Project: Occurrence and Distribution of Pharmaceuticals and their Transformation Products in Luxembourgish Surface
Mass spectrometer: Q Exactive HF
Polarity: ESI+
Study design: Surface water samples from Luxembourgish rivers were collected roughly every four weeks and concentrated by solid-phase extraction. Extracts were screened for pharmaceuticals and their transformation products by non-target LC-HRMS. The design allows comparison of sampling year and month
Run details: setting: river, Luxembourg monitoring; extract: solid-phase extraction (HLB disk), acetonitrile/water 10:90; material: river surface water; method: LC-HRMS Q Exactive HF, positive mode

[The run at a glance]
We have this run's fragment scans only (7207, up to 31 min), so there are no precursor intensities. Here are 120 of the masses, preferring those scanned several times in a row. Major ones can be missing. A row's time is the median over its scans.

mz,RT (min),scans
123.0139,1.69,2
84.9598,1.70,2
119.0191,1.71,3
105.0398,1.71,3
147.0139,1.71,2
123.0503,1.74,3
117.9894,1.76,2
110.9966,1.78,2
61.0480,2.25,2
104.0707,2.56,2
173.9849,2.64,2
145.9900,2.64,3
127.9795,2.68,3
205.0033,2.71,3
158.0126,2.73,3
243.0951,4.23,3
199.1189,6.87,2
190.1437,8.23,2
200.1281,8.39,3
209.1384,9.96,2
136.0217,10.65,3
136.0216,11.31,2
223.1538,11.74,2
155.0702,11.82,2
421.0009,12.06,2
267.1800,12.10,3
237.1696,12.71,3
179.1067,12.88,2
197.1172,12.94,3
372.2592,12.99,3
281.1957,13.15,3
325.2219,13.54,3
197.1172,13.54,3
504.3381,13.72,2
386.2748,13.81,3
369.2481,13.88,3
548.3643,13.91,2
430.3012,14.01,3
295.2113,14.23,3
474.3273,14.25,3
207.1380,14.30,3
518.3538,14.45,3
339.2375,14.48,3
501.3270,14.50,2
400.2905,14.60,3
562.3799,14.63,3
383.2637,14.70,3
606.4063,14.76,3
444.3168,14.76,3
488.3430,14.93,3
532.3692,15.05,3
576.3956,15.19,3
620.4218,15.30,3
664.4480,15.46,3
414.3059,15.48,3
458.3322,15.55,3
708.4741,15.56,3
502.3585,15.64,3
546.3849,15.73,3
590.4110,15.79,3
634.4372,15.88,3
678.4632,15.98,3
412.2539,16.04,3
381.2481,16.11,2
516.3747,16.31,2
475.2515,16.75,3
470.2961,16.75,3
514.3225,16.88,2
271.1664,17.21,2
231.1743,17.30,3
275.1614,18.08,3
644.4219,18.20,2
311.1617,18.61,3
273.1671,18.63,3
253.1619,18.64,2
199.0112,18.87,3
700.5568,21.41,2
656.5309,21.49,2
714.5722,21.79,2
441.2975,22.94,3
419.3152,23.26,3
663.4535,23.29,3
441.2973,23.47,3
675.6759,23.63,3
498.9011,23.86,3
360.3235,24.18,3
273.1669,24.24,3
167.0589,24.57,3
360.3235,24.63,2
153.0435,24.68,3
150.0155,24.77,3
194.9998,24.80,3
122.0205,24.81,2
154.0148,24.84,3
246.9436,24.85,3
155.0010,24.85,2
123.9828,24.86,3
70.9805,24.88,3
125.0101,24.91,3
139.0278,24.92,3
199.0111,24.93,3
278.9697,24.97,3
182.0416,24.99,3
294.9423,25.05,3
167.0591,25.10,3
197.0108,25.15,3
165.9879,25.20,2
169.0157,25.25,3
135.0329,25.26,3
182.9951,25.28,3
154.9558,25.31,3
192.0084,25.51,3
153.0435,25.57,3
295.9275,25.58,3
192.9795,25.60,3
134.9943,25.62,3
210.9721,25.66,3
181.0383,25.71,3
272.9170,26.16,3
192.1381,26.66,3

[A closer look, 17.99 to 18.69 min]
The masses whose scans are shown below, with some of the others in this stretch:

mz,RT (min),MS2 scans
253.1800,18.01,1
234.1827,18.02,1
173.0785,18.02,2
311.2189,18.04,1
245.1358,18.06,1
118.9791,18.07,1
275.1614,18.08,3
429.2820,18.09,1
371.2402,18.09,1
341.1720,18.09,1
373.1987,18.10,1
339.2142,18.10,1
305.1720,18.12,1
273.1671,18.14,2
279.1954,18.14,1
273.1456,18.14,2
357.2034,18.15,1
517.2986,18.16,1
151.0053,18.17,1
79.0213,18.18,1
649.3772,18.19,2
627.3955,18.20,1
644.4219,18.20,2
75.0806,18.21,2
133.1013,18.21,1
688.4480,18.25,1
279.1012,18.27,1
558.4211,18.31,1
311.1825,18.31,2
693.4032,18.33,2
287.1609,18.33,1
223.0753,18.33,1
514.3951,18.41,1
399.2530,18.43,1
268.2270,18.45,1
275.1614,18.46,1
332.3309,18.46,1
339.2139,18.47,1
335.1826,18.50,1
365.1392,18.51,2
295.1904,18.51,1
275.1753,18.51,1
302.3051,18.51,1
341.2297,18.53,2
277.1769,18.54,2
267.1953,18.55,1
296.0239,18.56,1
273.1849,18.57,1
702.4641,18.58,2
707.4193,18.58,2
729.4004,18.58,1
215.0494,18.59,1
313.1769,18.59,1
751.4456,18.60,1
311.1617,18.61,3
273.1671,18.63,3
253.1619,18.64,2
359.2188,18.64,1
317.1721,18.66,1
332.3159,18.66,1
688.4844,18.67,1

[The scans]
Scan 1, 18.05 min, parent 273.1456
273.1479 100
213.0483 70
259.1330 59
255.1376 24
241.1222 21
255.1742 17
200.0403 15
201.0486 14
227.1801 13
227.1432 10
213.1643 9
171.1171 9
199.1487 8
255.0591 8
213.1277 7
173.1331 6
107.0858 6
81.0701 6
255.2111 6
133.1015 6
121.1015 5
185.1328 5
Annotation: Low-mass fragments fit 173.1331 C13H17+, 133.1015 C10H13+, 121.1015 C9H13+, 107.0858 C8H11+, 81.0701 C6H9+.

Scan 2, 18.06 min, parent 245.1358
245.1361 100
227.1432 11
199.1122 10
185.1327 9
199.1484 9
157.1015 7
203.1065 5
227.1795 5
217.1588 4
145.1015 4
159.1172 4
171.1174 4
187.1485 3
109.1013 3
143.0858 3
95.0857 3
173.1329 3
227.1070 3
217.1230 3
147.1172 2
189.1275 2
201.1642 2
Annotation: Low-mass fragments fit 173.1329 C13H17+, 171.1174 C13H15+, 159.1172 C12H15+, 157.1015 C12H13+, 147.1172 C11H15+, 145.1015 C11H13+, 143.0858 C11H11+, 109.1013 C8H13+, 95.0857 C7H11+.

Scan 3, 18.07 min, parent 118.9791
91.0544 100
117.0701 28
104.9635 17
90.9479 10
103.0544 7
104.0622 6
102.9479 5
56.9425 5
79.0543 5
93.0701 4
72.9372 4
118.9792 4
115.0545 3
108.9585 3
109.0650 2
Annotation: Neutral losses: C2H4 to 90.9479.

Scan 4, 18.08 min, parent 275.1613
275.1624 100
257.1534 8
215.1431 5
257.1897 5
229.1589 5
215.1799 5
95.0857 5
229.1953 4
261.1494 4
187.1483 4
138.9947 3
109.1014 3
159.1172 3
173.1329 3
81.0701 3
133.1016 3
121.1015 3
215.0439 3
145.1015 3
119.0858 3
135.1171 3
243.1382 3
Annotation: Composition C15H24NaO3+; not identified further. Another ion of the same compound would help confirm this. Estimated probability 0.97.
Fragment ions: 81.0701 C6H9+ (C9H15NaO3 lost); 95.0857 C7H11+ (C8H13NaO3 lost); 109.1014 C8H13+ (C7H11NaO3 lost); 119.0858 C9H11+ (C6H13NaO3 lost); 121.1015 C9H13+ (C6H11NaO3 lost); 133.1016 C10H13+ (C5H11NaO3 lost); 135.1171 C10H15+ (C5H9NaO3 lost); 145.1015 C11H13+; 159.1172 C12H15+; 173.1329 C13H17+; 187.1483 C14H19+; 215.1431 C15H19O+; 275.1624 C15H24NaO3+ precursor

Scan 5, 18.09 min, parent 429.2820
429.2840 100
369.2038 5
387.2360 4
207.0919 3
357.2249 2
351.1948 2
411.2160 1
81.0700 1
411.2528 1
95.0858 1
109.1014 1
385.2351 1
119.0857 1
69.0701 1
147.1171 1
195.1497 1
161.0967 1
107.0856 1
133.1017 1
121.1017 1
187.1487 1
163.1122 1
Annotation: Composition C21H42NaO7+; not identified further. Estimated probability 0.92. Likely class: Organooxygen compounds. Another ion of the same compound would help confirm this.
Fragment ions: 69.0701 C5H9+; 81.0700 C6H9+; 95.0858 C7H11+; 107.0856 C8H11+; 109.1014 C8H13+; 119.0857 C9H11+; 121.1017 C9H13+; 133.1017 C10H13+; 147.1171 C11H15+; 161.0967 C11H13O+; 163.1122 C11H15O+; 187.1487 C14H19+; 357.2249 C17H34NaO6+ (C4H8O lost); 387.2360 C18H36NaO7+ (C3H6 lost); 429.2840 C21H42NaO7+ precursor

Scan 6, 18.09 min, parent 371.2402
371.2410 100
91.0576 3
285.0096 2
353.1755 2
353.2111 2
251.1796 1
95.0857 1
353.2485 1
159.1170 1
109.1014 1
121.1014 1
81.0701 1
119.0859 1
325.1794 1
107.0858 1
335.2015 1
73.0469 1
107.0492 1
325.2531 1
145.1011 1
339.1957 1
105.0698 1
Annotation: Low-mass fragments fit 159.1170 C12H15+, 145.1011 C11H13+, 121.1014 C9H13+, 119.0859 C9H11+, 109.1014 C8H13+, 107.0858 C8H11+, 105.0698 C8H9+, 95.0857 C7H11+, 81.0701 C6H9+.

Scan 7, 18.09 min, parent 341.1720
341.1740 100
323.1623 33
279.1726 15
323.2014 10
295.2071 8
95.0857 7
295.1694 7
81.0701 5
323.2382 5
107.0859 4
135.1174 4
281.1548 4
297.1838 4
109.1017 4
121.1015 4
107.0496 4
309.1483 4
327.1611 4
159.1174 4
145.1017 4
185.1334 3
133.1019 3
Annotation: Tentative composition C19H26NaO4+. Estimated probability 0.83.
Fragment ions: 81.0701 C6H9+; 95.0857 C7H11+; 107.0496 C7H7O+; 107.0859 C8H11+; 109.1017 C8H13+; 121.1015 C9H13+; 133.1019 C10H13+; 135.1174 C10H15+; 145.1017 C11H13+ (C8H13NaO4 lost); 159.1174 C12H15+ (C7H11NaO4 lost); 185.1334 C14H17+ (C5H9NaO4 lost); 279.1726 C18H24NaO+ (CH2O3 lost); 281.1548 C19H21O2+; 297.1838 C18H26NaO2+ (CO2 lost); 309.1483 C18H22NaO3+ (CH4O lost); 323.1623 C19H24NaO3+ (H2O lost); 341.1740 C19H26NaO4+ precursor

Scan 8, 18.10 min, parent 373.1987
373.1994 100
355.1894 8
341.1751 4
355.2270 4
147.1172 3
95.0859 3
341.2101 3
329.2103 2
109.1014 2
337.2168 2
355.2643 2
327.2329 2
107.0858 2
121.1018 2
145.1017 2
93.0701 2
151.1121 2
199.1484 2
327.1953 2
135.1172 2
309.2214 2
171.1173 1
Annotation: Tentative composition C20H30NaO5+. Estimated probability 0.90.
Fragment ions: 93.0701 C7H9+; 95.0859 C7H11+; 107.0858 C8H11+; 109.1014 C8H13+; 121.1018 C9H13+; 135.1172 C10H15+; 145.1017 C11H13+; 147.1172 C11H15+; 151.1121 C10H15O+; 171.1173 C13H15+; 199.1484 C15H19+ (C5H11NaO5 lost); 327.1953 C19H28NaO3+ (CH2O2 lost); 329.2103 C19H30NaO3+ (CO2 lost); 355.1894 C20H28NaO4+ (H2O lost); 373.1994 C20H30NaO5+ precursor

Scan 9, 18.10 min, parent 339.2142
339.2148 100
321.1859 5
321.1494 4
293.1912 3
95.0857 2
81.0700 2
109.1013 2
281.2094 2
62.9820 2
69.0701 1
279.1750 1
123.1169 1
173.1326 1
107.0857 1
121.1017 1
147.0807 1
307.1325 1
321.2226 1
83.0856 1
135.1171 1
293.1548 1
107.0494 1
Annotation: Low-mass fragments fit 173.1326 C13H17+, 135.1171 C10H15+, 123.1169 C9H15+, 121.1017 C9H13+, 109.1013 C8H13+, 107.0857 C8H11+, 107.0494 C7H7O+, 95.0857 C7H11+, 83.0856 C6H11+, 81.0700 C6H9+, 69.0701 C5H9+.

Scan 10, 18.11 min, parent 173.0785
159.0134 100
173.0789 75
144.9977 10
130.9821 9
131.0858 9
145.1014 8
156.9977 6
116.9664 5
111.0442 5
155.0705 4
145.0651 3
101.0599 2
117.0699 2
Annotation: Tentative composition C6H14NaO4+. Another ion of the same compound would help confirm this.

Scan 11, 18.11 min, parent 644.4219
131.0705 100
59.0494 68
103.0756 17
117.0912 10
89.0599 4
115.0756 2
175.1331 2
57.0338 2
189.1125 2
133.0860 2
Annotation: Likely formula C30H58O13 ([M+NH4]+, ion C30H62NO13+). Estimated probability 0.89.
Fragment ions: 59.0494 C3H7O+; 103.0756 C5H11O2+; 117.0912 C6H13O2+; 131.0705 C6H11O3+

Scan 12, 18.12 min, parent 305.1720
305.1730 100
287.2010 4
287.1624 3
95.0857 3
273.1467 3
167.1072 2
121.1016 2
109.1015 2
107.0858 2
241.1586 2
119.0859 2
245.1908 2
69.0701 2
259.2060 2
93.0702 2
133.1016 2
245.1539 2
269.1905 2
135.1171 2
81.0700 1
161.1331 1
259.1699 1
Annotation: Tentative composition C16H26NaO4+. Estimated probability 0.59.
Fragment ions: 69.0701 C5H9+; 81.0700 C6H9+; 93.0702 C7H9+; 95.0857 C7H11+; 107.0858 C8H11+ (C8H15NaO4 lost); 109.1015 C8H13+ (C8H13NaO4 lost); 119.0859 C9H11+ (C7H15NaO4 lost); 121.1016 C9H13+ (C7H13NaO4 lost); 133.1016 C10H13+ (C6H13NaO4 lost); 135.1171 C10H15+ (C6H11NaO4 lost); 161.1331 C12H17+ (C4H9NaO4 lost); 167.1072 C10H15O2+ (C6H11NaO2 lost); 245.1539 C16H21O2+; 273.1467 C15H22NaO3+ (CH4O lost); 287.1624 C16H24NaO3+ (H2O lost); 305.1730 C16H26NaO4+ precursor

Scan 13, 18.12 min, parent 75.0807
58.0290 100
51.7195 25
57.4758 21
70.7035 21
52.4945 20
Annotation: Composition C4H11O+; not identified further. This scan alone may not settle the call.

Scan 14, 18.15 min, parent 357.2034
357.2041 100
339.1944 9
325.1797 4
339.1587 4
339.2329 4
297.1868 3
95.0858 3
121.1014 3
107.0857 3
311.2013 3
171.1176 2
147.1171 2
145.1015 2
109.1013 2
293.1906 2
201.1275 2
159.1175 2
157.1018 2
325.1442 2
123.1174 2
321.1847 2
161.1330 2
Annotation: Likely formula C20H30O4 ([M+Na]+, ion C20H30NaO4+). Estimated probability 0.95.
Fragment ions: 95.0858 C7H11+; 107.0857 C8H11+; 109.1013 C8H13+; 121.1014 C9H13+; 123.1174 C9H15+; 145.1015 C11H13+; 147.1171 C11H15+; 157.1018 C12H13+; 159.1175 C12H15+ (C8H15NaO4 lost); 161.1330 C12H17+ (C8H13NaO4 lost); 171.1176 C13H15+ (C7H15NaO4 lost); 201.1275 C14H17O+ (C6H13NaO3 lost); 297.1868 C20H25O2+; 325.1797 C19H26NaO3+ (CH4O lost); 339.1944 C20H28NaO3+ (H2O lost); 357.2041 C20H30NaO4+ precursor

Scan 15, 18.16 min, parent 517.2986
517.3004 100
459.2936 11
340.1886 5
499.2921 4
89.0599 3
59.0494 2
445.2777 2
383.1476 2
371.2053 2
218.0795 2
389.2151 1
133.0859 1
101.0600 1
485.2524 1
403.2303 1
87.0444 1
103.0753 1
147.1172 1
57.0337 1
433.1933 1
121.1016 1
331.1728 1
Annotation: Low-mass fragments fit 147.1172 C11H15+, 121.1016 C9H13+, 101.0600 C5H9O2+, 89.0599 C4H9O2+, 87.0444 C4H7O2+, 59.0494 C3H7O+, 57.0337 C3H5O+. Possible markers: 89.0599 (polyethylene glycol unit).

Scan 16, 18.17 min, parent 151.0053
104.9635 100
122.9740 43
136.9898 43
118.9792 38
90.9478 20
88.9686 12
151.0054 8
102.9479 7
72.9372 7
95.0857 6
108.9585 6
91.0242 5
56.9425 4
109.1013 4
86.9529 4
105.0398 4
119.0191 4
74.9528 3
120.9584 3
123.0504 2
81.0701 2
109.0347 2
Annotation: Likely inorganic or metal-containing ion. Estimated probability 0.80.

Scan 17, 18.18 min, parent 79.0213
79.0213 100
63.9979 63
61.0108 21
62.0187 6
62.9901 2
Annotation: Dimethyl sulfoxide, C[S+](C)[O-]; C2H6OS, [M+H]+. No standard was run. Estimated probability 0.90.
Candidates for C2H6OS [M+H]+, with the chance of each: Dimethyl sulfoxide, C[S+](C)[O-] 90%; not listed 10%
Fragment ions: 61.0108 C2H5S+ (H2O lost); 79.0213 C2H7OS+ precursor

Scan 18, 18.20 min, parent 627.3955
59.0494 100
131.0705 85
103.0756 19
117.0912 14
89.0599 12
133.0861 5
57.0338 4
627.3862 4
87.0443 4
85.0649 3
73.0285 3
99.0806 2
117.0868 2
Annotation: Elutes with scan 11, and the two masses fit one molecule, C30H58O13, as [M+NH4]+ there and [M+H]+ here. So this ion is probably C30H59O13+.
Fragment ions: 57.0338 C3H5O+; 59.0494 C3H7O+; 89.0599 C4H9O2+; 103.0756 C5H11O2+; 117.0912 C6H13O2+; 131.0705 C6H11O3+; 133.0861 C6H13O3+

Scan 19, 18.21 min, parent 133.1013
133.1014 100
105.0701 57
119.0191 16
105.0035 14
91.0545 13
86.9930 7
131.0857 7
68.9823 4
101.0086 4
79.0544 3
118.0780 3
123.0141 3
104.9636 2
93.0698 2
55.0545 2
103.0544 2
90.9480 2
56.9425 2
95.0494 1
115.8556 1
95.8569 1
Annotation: Composition C10H13+; not identified further. Estimated probability 0.98. Likely class: Benzene and substituted derivatives. This scan alone may not settle the call.
Fragment ions: 79.0544 C6H7+ (C4H6 lost); 91.0545 C7H7+ (C3H6 lost); 105.0701 C8H9+ (C2H4 lost); 133.1014 C10H13+ precursor

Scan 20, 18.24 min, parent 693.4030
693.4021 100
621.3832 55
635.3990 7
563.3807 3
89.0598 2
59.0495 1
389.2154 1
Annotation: Tentative composition C32H62NaO14+. Estimated probability 0.65.
Candidates for C32H62O14 [M+Na]+, with the chance of each: CCCCCCCCC(=O)OCCOCCOCCOCCOCCOCCOCCOCCOCCOCCOCCC(=O)O 39%; CCCCCCCCCC(=O)OCCOCCOCCOCCOCCOCCOCCOCCOCCOCCOCC(=O)O 4%; not listed 57%
Fragment ions: 563.3807 C29H55O10+ (C3H7NaO4 lost); 693.4021 C32H62NaO14+ precursor

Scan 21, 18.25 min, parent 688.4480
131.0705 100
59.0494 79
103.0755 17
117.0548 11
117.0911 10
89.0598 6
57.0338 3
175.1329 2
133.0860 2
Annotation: Likely formula C32H62O14 ([M+NH4]+, ion C32H66NO14+). Estimated probability 0.89. Likely class: Carboxylic acids and derivatives.
Fragment ions: 59.0494 C3H7O+; 89.0598 C4H9O2+; 103.0755 C5H11O2+; 117.0548 C5H9O3+; 117.0911 C6H13O2+; 131.0705 C6H11O3+

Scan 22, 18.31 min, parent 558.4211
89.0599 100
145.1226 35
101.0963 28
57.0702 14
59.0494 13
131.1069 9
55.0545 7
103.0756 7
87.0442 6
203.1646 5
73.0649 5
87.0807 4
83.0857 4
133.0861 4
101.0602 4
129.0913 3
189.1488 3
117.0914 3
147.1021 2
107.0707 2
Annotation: Likely formula C27H56O10 ([M+NH4]+, ion C27H60NO10+). Estimated probability 0.91. Likely class: Organooxygen compounds.
Candidates for C27H56O10 [M+NH4]+, with the chance of each: CCCCCOCCOCCOCCOCCOCCOCCOCCOCCOCCOCCCC 10%; CCCCOCCCOCCOCCOCCOCCOCCOCCOCCOCCOCCCC (in silico) 3%; not listed 87%
Fragment ions: 55.0545 C4H7+; 57.0702 C4H9+; 59.0494 C3H7O+; 73.0649 C4H9O+; 87.0442 C4H7O2+; 87.0807 C5H11O+; 89.0599 C4H9O2+; 101.0963 C6H13O+; 103.0756 C5H11O2+; 131.1069 C7H15O2+; 145.1226 C8H17O2+; 203.1646 C11H23O3+

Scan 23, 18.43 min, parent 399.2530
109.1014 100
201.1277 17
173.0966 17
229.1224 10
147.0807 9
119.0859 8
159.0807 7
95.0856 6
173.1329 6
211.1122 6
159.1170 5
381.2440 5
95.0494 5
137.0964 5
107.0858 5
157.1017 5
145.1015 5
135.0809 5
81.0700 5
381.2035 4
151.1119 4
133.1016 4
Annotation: Composition C25H35O4+; not identified further. Estimated probability 1.00. Likely class: Prenol lipids.
Fragment ions: 81.0700 C6H9+; 95.0494 C6H7O+; 95.0856 C7H11+; 107.0858 C8H11+; 109.1014 C8H13+; 119.0859 C9H11+; 133.1016 C10H13+; 135.0809 C9H11O+; 137.0964 C9H13O+; 145.1015 C11H13+; 147.0807 C10H11O+; 151.1119 C10H15O+; 157.1017 C12H13+; 159.0807 C11H11O+; 159.1170 C12H15+; 173.0966 C12H13O+; 173.1329 C13H17+; 201.1277 C14H17O+ (C11H18O3 lost); 211.1122 C15H15O+ (C10H20O3 lost); 229.1224 C15H17O2+ (C10H18O2 lost); 381.2440 C25H33O3+ (H2O lost)

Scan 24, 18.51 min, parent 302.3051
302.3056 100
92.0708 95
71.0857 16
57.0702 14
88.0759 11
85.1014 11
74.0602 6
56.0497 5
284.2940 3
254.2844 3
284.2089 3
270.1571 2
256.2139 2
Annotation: Likely formula C18H39NO2 ([M+H]+, ion C18H40NO2+). Estimated probability 0.71.
Fragment ions: 56.0497 C3H6N+; 57.0702 C4H9+; 71.0857 C5H11+; 74.0602 C3H8NO+; 85.1014 C6H13+; 88.0759 C4H10NO+; 92.0708 C3H10NO2+; 302.3056 C18H40NO2+ precursor

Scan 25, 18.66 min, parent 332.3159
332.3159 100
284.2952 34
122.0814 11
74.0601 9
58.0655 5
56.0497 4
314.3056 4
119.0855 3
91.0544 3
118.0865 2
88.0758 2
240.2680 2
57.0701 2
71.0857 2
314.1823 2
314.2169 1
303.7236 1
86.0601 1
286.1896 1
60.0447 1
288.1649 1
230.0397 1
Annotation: Composition C19H42NO3+; not identified further. Estimated probability 0.97. Likely class: Organonitrogen compounds.
Fragment ions: 56.0497 C3H6N+; 57.0701 C4H9+; 58.0655 C3H8N+; 71.0857 C5H11+; 74.0601 C3H8NO+; 88.0758 C4H10NO+; 91.0544 C7H7+; 118.0865 C5H12NO2+; 119.0855 C9H11+; 122.0814 C4H12NO3+; 240.2680 C16H34N+ (C3H8O3 lost); 284.2952 C18H38NO+ (CH4O2 lost); 314.3056 C19H40NO2+ (H2O lost); 332.3159 C19H42NO3+ precursor

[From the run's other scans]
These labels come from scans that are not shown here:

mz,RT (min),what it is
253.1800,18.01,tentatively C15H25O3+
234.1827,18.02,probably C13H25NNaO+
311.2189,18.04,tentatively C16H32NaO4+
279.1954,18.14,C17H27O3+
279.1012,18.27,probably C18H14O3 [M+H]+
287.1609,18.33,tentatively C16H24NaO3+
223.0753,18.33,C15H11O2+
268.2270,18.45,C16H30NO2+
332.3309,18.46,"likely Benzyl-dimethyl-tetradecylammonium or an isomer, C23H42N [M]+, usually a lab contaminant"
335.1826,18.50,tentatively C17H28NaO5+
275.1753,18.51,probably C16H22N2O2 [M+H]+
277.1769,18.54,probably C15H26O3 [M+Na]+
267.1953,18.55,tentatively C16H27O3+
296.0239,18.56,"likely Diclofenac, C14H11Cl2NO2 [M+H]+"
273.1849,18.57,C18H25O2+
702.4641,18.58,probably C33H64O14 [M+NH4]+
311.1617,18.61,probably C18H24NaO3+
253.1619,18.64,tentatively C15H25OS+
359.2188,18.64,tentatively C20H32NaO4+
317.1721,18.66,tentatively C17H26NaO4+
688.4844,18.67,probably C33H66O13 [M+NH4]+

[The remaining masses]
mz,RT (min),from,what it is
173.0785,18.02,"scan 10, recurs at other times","tentatively C6H14NaO4+ (perhaps background, or a peak's tail)"
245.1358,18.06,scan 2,unknown
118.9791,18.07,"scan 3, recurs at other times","unknown (perhaps background, or a peak's tail)"
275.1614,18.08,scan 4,probably C15H24NaO3+
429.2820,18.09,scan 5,probably C21H42NaO7+
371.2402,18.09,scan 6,unknown
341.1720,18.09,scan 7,tentatively C19H26NaO4+
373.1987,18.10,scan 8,tentatively C20H30NaO5+
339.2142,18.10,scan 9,unknown
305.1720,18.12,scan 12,tentatively C16H26NaO4+
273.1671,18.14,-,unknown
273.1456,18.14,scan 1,unknown
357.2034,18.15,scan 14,probably C20H30O4 [M+Na]+
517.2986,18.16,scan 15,unknown
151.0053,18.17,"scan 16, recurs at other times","probably an inorganic or metal-containing ion (perhaps background, or a peak's tail)"
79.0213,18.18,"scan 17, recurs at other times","Dimethyl sulfoxide, C2H6OS [M+H]+, usually a lab contaminant (perhaps background, or a peak's tail)"
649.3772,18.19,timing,probably [M+Na]+ of the molecule that gives 644.4219 (C30H58O13)
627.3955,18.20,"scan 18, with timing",probably [M+H]+ of the molecule that gives 644.4219 (C30H58O13)
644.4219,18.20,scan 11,probably C30H58O13 [M+NH4]+
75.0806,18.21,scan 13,probably C4H11O+
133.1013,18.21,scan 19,probably C10H13+
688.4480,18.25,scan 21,probably C32H62O14 [M+NH4]+
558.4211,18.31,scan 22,probably C27H56O10 [M+NH4]+
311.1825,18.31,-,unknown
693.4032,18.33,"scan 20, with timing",probably [M+Na]+ of the molecule that gives 688.4480 (C32H62O14)
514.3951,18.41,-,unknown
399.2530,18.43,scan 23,C25H35O4+
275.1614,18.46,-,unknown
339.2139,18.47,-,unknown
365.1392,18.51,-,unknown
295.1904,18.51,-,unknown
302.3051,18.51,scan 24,probably C18H39NO2 [M+H]+
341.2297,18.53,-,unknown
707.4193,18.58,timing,probably [M+Na]+ of the molecule that gives 702.4641 (C33H64O14)
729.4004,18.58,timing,probably [M+2Na-H]+ of the molecule that gives 702.4641 (C33H64O14)
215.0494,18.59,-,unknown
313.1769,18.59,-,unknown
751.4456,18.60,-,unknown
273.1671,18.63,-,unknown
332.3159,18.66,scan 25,C19H42NO3+

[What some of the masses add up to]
- At 18.20 min, 3 masses probably come from one molecule, C30H58O13: 644.4219 [M+NH4]+, 627.3955 [M+H]+ and 649.3772 [M+Na]+.
- At 18.25 min, 2 masses probably come from one molecule, C32H62O14: 688.4480 [M+NH4]+ and 693.4032 [M+Na]+.
- At 18.58 min, 3 masses probably come from one molecule, C33H64O14: 702.4641 [M+NH4]+, 707.4193 [M+Na]+ and 729.4004 [M+2Na-H]+.